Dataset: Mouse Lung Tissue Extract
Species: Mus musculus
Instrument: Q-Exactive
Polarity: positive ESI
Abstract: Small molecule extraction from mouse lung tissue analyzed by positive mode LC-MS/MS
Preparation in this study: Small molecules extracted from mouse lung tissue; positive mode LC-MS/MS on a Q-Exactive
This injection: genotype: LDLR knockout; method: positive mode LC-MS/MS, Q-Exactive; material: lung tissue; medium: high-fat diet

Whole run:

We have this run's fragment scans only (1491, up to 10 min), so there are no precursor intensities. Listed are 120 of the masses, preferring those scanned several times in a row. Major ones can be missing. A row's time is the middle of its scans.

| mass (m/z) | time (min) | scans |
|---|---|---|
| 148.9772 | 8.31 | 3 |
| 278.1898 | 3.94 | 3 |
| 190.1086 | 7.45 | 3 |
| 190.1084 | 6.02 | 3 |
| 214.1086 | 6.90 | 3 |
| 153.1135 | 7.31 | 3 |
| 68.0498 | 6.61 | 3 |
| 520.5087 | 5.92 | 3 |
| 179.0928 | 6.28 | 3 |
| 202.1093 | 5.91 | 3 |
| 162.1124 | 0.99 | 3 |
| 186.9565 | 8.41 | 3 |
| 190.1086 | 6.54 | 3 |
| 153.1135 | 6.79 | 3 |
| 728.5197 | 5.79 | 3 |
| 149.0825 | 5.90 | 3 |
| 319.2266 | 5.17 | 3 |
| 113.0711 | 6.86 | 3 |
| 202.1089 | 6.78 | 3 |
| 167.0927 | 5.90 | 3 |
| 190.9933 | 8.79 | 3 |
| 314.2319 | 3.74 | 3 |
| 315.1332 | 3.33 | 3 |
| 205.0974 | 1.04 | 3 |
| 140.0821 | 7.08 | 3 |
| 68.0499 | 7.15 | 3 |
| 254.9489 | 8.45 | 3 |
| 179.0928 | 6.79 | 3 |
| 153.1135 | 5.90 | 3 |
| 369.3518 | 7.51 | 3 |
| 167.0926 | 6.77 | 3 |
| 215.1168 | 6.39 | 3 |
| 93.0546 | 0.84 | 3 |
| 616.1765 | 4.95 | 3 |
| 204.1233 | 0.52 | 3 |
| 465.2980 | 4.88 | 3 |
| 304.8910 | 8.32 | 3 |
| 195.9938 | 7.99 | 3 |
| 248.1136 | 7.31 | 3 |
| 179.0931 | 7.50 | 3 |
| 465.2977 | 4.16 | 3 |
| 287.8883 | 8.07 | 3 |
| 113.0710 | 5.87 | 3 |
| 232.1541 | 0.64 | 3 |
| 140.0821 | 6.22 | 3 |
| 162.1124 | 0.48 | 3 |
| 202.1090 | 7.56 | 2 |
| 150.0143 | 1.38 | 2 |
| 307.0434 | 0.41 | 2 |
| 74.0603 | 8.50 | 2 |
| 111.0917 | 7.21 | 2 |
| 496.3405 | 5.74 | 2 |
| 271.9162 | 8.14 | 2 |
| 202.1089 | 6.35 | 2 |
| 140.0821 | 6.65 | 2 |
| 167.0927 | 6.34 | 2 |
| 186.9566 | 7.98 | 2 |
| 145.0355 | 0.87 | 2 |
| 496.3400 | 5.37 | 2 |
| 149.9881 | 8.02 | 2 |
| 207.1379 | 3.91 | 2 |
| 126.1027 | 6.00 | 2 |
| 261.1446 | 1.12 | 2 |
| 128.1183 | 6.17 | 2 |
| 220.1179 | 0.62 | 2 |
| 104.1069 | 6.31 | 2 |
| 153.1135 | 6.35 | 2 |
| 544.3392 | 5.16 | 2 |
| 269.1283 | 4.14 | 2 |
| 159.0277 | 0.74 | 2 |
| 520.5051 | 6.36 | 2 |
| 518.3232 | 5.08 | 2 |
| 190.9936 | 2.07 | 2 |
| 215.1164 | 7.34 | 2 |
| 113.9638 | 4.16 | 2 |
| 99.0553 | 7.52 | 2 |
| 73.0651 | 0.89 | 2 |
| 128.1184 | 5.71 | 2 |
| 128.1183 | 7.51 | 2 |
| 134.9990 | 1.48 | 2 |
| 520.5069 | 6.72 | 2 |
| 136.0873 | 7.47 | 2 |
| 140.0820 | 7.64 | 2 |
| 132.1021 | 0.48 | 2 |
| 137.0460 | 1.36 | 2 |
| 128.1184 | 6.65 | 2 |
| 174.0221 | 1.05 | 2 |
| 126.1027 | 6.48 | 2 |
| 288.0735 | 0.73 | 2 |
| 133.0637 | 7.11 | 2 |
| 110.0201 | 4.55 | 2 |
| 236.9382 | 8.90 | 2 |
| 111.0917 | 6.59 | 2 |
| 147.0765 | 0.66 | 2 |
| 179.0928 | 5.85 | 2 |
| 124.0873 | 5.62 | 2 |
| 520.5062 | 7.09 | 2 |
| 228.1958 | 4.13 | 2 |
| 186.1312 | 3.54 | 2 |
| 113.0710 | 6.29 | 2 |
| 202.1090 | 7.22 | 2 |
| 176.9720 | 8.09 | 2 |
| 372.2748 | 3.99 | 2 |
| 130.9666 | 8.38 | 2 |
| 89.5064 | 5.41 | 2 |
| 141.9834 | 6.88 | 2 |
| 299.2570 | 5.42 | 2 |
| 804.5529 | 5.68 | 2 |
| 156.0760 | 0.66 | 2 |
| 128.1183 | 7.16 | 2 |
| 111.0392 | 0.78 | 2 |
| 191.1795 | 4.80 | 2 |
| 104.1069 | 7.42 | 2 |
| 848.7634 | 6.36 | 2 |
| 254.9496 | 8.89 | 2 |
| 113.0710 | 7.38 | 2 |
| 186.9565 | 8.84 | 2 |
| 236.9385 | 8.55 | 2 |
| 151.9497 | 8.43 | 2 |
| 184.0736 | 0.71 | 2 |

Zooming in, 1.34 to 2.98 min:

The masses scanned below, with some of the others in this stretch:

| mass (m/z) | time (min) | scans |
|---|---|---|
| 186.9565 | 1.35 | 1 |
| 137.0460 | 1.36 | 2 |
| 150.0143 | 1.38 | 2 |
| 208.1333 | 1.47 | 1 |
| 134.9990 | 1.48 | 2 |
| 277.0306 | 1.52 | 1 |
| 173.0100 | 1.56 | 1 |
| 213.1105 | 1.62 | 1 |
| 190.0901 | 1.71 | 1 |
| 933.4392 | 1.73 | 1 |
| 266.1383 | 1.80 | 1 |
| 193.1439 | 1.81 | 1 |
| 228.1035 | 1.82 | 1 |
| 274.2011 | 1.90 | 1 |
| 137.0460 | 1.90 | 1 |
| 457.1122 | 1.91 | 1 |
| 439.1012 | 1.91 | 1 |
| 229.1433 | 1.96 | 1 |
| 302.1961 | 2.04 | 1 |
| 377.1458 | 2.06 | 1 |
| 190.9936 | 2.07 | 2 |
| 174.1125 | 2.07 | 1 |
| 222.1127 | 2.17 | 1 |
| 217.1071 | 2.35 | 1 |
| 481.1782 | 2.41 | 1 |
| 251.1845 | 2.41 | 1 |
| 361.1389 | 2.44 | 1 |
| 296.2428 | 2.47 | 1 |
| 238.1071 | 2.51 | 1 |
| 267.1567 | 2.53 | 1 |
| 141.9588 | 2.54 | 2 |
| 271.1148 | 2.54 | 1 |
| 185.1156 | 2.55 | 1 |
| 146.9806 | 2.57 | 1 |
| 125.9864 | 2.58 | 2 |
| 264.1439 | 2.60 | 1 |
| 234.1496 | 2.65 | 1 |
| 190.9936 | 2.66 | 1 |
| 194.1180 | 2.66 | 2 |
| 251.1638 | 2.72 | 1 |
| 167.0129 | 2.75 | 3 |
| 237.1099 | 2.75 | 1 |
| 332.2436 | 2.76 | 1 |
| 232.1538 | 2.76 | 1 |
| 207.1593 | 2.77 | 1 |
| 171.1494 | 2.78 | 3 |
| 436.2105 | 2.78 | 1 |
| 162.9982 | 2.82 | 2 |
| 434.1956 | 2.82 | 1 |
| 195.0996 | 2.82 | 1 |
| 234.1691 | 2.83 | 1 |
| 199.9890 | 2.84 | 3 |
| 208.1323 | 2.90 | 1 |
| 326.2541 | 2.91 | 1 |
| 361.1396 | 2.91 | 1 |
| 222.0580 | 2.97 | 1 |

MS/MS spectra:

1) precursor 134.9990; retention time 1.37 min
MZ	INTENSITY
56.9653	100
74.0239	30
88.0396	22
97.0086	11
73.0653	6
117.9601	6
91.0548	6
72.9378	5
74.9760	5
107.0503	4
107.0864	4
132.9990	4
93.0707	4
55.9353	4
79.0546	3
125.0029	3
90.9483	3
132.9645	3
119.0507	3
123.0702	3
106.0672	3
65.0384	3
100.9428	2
Fragments with one fitting formula: 74.0239 C2H4NO2+.

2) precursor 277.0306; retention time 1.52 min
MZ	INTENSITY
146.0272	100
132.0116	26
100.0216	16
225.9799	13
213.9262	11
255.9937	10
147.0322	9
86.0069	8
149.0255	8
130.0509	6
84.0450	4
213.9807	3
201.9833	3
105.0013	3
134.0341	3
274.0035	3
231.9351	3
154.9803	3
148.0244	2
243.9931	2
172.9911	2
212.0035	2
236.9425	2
Likely formula C9H12N2O4S2 ([M+H]+, ion C9H13N2O4S2+). This scan alone may not settle the call.
Fragment ions: 86.0069 C3H4NS+; 100.0216 C4H6NS+; 130.0509 C5H8NO3+; 132.0116 C4H6NO2S+; 146.0272 C5H8NO2S+

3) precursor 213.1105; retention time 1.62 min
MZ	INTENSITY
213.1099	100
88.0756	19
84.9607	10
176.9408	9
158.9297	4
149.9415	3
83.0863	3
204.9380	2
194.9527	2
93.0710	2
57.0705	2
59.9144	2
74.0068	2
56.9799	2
Fragments with one fitting formula: 88.0756 C4H10NO+, 83.0863 C6H11+, 57.0705 C4H9+.

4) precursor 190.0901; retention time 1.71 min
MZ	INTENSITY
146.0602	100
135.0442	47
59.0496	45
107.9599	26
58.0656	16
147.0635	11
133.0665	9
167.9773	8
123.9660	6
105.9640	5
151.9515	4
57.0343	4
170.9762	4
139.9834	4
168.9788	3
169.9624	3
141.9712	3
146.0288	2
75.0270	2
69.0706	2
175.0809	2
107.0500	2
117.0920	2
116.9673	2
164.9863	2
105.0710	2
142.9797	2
The ion is C8H16NO2S+. This scan alone may not settle the call. Some main peaks are unassigned, so the spectrum may be mixed.

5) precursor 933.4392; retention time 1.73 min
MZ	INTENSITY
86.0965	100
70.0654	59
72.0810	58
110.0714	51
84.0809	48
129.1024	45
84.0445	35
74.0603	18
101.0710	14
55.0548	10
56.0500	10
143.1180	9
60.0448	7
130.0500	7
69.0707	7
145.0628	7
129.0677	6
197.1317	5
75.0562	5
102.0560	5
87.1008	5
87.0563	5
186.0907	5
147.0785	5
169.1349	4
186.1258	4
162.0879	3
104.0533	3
Fragments with one fitting formula: 130.0500 C5H8NO3+, 102.0560 C4H8NO2+, 101.0710 C4H9N2O+, 86.0965 C5H12N+, 84.0809 C5H10N+, 84.0445 C4H6NO+, 75.0562 C2H7N2O+, 74.0603 C3H8NO+, 72.0810 C4H10N+, 70.0654 C4H8N+, 69.0707 C5H9+, 60.0448 C2H6NO+, 56.0500 C3H6N+, 55.0548 C4H7+.

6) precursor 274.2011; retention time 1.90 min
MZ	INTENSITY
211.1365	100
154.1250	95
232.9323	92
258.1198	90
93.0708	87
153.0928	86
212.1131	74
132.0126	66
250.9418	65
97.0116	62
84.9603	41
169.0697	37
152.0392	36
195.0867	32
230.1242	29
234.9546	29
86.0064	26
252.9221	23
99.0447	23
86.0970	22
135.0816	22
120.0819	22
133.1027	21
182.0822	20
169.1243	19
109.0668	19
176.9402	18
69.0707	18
Fragments with one fitting formula: 99.0447 C5H7O2+, 86.0970 C5H12N+, 69.0707 C5H9+.

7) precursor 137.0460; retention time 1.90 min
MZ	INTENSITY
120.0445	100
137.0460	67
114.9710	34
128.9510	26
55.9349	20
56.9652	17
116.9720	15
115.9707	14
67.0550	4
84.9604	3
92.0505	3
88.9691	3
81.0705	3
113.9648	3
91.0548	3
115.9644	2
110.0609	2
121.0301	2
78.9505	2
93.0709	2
Tentative composition C5H5N4O+. This scan alone may not settle the call.

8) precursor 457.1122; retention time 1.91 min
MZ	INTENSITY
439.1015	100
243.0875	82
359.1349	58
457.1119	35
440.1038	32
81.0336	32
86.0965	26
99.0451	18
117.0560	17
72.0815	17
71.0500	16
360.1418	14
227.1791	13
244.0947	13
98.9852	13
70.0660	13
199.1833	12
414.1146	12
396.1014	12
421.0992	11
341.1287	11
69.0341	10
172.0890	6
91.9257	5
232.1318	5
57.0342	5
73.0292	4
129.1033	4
Level 3: C17H21N4O9P | [M+H]+ | flavin mononucleotide or isomer | Cc1cc2nc3c(=O)[nH]c(=O)nc-3n(CC(O)C(O)C(O)COP(=O)(O)O)c2cc1C.
Fragment ions: 57.0342 C3H5O+; 69.0341 C4H5O+; 70.0660 C4H8N+; 71.0500 C4H7O+; 72.0815 C4H10N+; 81.0336 C5H5O+; 99.0451 C5H7O2+; 341.1287 C15H22N2O5P+; 359.1349 C17H19N4O5+ (H3PO4 lost); 439.1015 C17H20N4O8P+ (H2O lost); 457.1119 precursor

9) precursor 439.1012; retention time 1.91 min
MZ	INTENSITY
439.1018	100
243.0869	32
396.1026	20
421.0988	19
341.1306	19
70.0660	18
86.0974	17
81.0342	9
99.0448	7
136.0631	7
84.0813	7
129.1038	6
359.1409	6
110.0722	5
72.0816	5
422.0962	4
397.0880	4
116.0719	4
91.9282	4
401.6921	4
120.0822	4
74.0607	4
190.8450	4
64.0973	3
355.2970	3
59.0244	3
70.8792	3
Elutes with scan 8, and the two masses fit one molecule, C17H21N4O9P, as [M+H]+ there and [M+H-H2O]+ here. The ion is then C17H20N4O8P+.

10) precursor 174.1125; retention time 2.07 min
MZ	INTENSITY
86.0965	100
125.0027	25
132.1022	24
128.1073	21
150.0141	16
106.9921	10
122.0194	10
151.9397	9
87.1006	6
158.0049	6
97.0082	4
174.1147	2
[M+H]+ of C8H15NO3; a weak lead is N-acetyl-l-leucine, CC(=O)NC(CC(C)C)C(=O)O or something close to it.
Fragment ions: 86.0965 C5H12N+ (C3H4O3 lost); 128.1073 C7H14NO+ (CH2O2 lost); 132.1022 C6H14NO2+ (C2H2O lost)

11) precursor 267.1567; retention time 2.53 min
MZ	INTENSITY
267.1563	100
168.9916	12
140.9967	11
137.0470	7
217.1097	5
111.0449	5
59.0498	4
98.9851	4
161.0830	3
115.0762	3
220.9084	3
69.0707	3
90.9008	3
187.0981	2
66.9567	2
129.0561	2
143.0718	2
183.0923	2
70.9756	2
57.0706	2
Fragments with one fitting formula: 115.0762 C6H11O2+, 69.0707 C5H9+, 59.0498 C3H7O+, 57.0706 C4H9+.

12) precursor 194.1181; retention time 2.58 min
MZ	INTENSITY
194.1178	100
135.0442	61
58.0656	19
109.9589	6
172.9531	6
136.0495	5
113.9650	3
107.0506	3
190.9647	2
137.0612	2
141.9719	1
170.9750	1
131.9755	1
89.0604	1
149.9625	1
Likely formula C11H15NO2 ([M+H]+, ion C11H16NO2+). This scan alone may not settle the call.
Fragment ions: 58.0656 C3H8N+; 135.0442 C8H7O2+ (C3H9N lost); 194.1178 precursor

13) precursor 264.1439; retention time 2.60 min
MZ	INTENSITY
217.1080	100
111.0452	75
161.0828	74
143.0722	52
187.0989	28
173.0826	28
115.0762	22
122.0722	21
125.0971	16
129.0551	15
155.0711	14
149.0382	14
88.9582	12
Tentative composition C11H22NO6+.
Fragment ions: 111.0452 C6H7O2+; 115.0762 C6H11O2+; 122.0722 C8H10O+•; 125.0971 C8H13O+; 129.0551 C6H9O3+; 155.0711 C8H11O3+; 161.0828 C10H11NO+•; 173.0826 C11H11NO+•; 217.1080 C10H17O5+ (CH5NO lost)

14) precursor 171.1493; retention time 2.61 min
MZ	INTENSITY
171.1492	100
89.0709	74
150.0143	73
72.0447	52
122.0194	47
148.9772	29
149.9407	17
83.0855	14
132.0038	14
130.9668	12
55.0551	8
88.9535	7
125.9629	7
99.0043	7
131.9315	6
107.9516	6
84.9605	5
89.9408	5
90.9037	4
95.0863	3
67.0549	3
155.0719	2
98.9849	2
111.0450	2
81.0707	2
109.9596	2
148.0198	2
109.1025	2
The ion is C9H19N2O+. This scan alone may not settle the call.

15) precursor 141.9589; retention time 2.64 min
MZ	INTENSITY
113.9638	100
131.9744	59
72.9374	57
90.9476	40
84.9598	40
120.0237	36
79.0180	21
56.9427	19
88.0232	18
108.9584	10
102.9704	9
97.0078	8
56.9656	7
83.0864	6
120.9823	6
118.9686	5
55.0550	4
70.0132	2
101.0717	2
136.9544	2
Reads as inorganic or metal-containing ion.

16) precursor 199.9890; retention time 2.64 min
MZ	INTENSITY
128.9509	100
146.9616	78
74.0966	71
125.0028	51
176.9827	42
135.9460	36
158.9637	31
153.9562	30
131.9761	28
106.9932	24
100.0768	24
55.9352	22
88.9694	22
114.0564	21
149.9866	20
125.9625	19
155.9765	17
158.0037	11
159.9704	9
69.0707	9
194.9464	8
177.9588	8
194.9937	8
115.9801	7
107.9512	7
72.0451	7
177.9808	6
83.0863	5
Probably not a sample metabolite as such: iron adduct ion, FeC4H13O3Cl+.

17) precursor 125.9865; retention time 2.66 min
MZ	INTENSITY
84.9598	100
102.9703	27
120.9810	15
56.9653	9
Probably not a sample metabolite as such: calcium adduct ion, CaC3H4NO2+.

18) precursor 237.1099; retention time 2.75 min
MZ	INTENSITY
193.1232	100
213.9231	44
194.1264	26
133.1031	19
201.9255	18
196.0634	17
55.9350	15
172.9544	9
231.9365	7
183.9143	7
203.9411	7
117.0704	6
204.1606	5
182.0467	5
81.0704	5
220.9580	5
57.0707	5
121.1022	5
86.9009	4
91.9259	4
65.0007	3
The ion is C11H18NaO4+. Another ion of the same compound would help confirm this. Some main peaks are unassigned, so the spectrum may be mixed.

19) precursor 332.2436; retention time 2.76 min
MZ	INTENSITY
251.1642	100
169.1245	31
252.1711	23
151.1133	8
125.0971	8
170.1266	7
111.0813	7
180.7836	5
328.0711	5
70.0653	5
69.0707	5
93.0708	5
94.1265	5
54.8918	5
Likely formula C17H30O5 ([M+NH4]+, ion C17H34NO5+).
Fragment ions: 69.0707 C5H9+; 93.0708 C7H9+; 111.0813 C7H11O+; 125.0971 C8H13O+; 251.1642 C15H23O3+; 252.1711 C15H24O3+•
Chance of each structure for C17H30O5 [M+NH4]+: 10% CCOC(=O)C=C(C)CCC(O)C1(C)CCC(C(C)(C)O)O1; 90% something else

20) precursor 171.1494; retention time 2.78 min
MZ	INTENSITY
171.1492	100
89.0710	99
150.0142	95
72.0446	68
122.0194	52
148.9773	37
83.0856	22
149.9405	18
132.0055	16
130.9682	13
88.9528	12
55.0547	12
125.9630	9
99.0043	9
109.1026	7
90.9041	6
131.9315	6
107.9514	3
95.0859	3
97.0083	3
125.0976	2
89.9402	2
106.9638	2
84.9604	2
The ion is C9H19N2O+. This scan alone may not settle the call.

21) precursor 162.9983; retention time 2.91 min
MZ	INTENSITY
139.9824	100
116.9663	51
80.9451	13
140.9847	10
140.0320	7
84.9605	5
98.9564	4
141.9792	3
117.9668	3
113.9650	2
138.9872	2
Reads as inorganic or metal-containing ion.

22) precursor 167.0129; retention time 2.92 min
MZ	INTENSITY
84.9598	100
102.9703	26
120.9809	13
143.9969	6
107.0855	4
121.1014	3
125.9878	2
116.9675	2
Reads as inorganic or metal-containing ion.

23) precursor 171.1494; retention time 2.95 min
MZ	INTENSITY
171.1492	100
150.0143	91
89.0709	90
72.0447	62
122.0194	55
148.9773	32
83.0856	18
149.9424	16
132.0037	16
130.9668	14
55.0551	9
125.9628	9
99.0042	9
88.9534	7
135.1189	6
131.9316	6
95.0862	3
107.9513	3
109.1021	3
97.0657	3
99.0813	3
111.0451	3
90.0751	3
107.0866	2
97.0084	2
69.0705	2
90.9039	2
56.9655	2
The ion is C9H19N2O+. This scan alone may not settle the call.

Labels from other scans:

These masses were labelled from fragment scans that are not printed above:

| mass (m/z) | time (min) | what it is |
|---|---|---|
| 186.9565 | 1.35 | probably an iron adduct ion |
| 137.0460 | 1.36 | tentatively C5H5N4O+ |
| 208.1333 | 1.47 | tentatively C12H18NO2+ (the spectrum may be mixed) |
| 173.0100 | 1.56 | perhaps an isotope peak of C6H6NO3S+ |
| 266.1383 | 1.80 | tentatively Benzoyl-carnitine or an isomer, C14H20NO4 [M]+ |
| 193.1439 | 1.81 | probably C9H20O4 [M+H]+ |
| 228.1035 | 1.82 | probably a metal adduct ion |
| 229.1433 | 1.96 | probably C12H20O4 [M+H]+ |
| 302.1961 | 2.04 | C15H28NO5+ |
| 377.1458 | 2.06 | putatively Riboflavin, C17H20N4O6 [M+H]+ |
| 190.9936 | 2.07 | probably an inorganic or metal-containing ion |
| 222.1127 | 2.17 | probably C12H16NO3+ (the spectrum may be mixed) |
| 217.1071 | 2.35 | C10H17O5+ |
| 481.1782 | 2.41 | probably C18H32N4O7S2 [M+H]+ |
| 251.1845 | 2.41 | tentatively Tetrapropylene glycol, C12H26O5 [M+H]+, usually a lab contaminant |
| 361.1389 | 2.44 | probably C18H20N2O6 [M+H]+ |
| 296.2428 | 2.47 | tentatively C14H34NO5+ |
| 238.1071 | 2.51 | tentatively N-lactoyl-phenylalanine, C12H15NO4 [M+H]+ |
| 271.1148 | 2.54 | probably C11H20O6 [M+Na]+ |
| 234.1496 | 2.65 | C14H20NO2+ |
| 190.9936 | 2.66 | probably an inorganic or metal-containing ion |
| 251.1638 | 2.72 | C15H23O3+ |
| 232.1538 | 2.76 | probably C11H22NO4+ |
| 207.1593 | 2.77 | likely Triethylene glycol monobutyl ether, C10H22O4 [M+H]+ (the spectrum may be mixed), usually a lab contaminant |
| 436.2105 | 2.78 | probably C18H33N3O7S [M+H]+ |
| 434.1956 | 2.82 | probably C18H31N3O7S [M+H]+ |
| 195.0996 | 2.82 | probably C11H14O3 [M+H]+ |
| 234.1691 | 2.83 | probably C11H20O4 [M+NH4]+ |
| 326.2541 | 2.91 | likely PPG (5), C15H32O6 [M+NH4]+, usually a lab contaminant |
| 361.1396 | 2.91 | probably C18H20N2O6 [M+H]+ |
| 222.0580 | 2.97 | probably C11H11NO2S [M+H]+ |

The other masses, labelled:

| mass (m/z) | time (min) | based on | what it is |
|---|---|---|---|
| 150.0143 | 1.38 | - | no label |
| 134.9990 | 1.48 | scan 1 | no label |
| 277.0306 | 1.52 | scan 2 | probably C9H12N2O4S2 [M+H]+ |
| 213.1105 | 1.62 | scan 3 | no label |
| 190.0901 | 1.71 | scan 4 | probably C8H16NO2S+ (the spectrum may be mixed) |
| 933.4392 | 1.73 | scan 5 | no label |
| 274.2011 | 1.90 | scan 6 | no label |
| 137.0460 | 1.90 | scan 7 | tentatively C5H5N4O+ |
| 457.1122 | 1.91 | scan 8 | tentatively flavin mononucleotide or an isomer, C17H21N4O9P [M+H]+ |
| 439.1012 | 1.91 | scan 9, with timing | probably [M+H-H2O]+ of the molecule that gives 457.1122 (tentatively flavin mononucleotide or an isomer) |
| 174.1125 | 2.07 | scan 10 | tentatively N-acetyl-l-leucine or an isomer, C8H15NO3 [M+H]+ |
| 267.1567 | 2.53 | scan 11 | no label |
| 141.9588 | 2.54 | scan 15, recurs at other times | probably an inorganic or metal-containing ion (perhaps background, or a peak's tail) |
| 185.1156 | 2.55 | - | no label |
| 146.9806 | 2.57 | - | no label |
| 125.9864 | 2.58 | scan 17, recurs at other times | probably a calcium adduct ion (perhaps background, or a peak's tail) |
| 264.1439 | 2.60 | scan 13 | tentatively C11H22NO6+ |
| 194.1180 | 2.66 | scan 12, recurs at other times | probably C11H15NO2 [M+H]+ (perhaps background, or a peak's tail) |
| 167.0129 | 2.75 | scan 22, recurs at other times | probably an inorganic or metal-containing ion (perhaps background, or a peak's tail) |
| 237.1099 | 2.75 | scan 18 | probably C11H18NaO4+ (the spectrum may be mixed) |
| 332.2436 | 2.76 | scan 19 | probably C17H30O5 [M+NH4]+ |
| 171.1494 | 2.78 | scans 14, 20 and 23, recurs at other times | probably C9H19N2O+ (perhaps background, or a peak's tail) |
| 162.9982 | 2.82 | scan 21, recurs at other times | probably an inorganic or metal-containing ion (perhaps background, or a peak's tail) |
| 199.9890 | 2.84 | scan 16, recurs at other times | probably an iron adduct ion (perhaps background, or a peak's tail) |
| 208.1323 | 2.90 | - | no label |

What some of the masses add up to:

- At 1.91 min, 2 masses probably come from one molecule, tentatively flavin mononucleotide or an isomer (C17H21N4O9P): 457.1122 [M+H]+ and 439.1012 [M+H-H2O]+.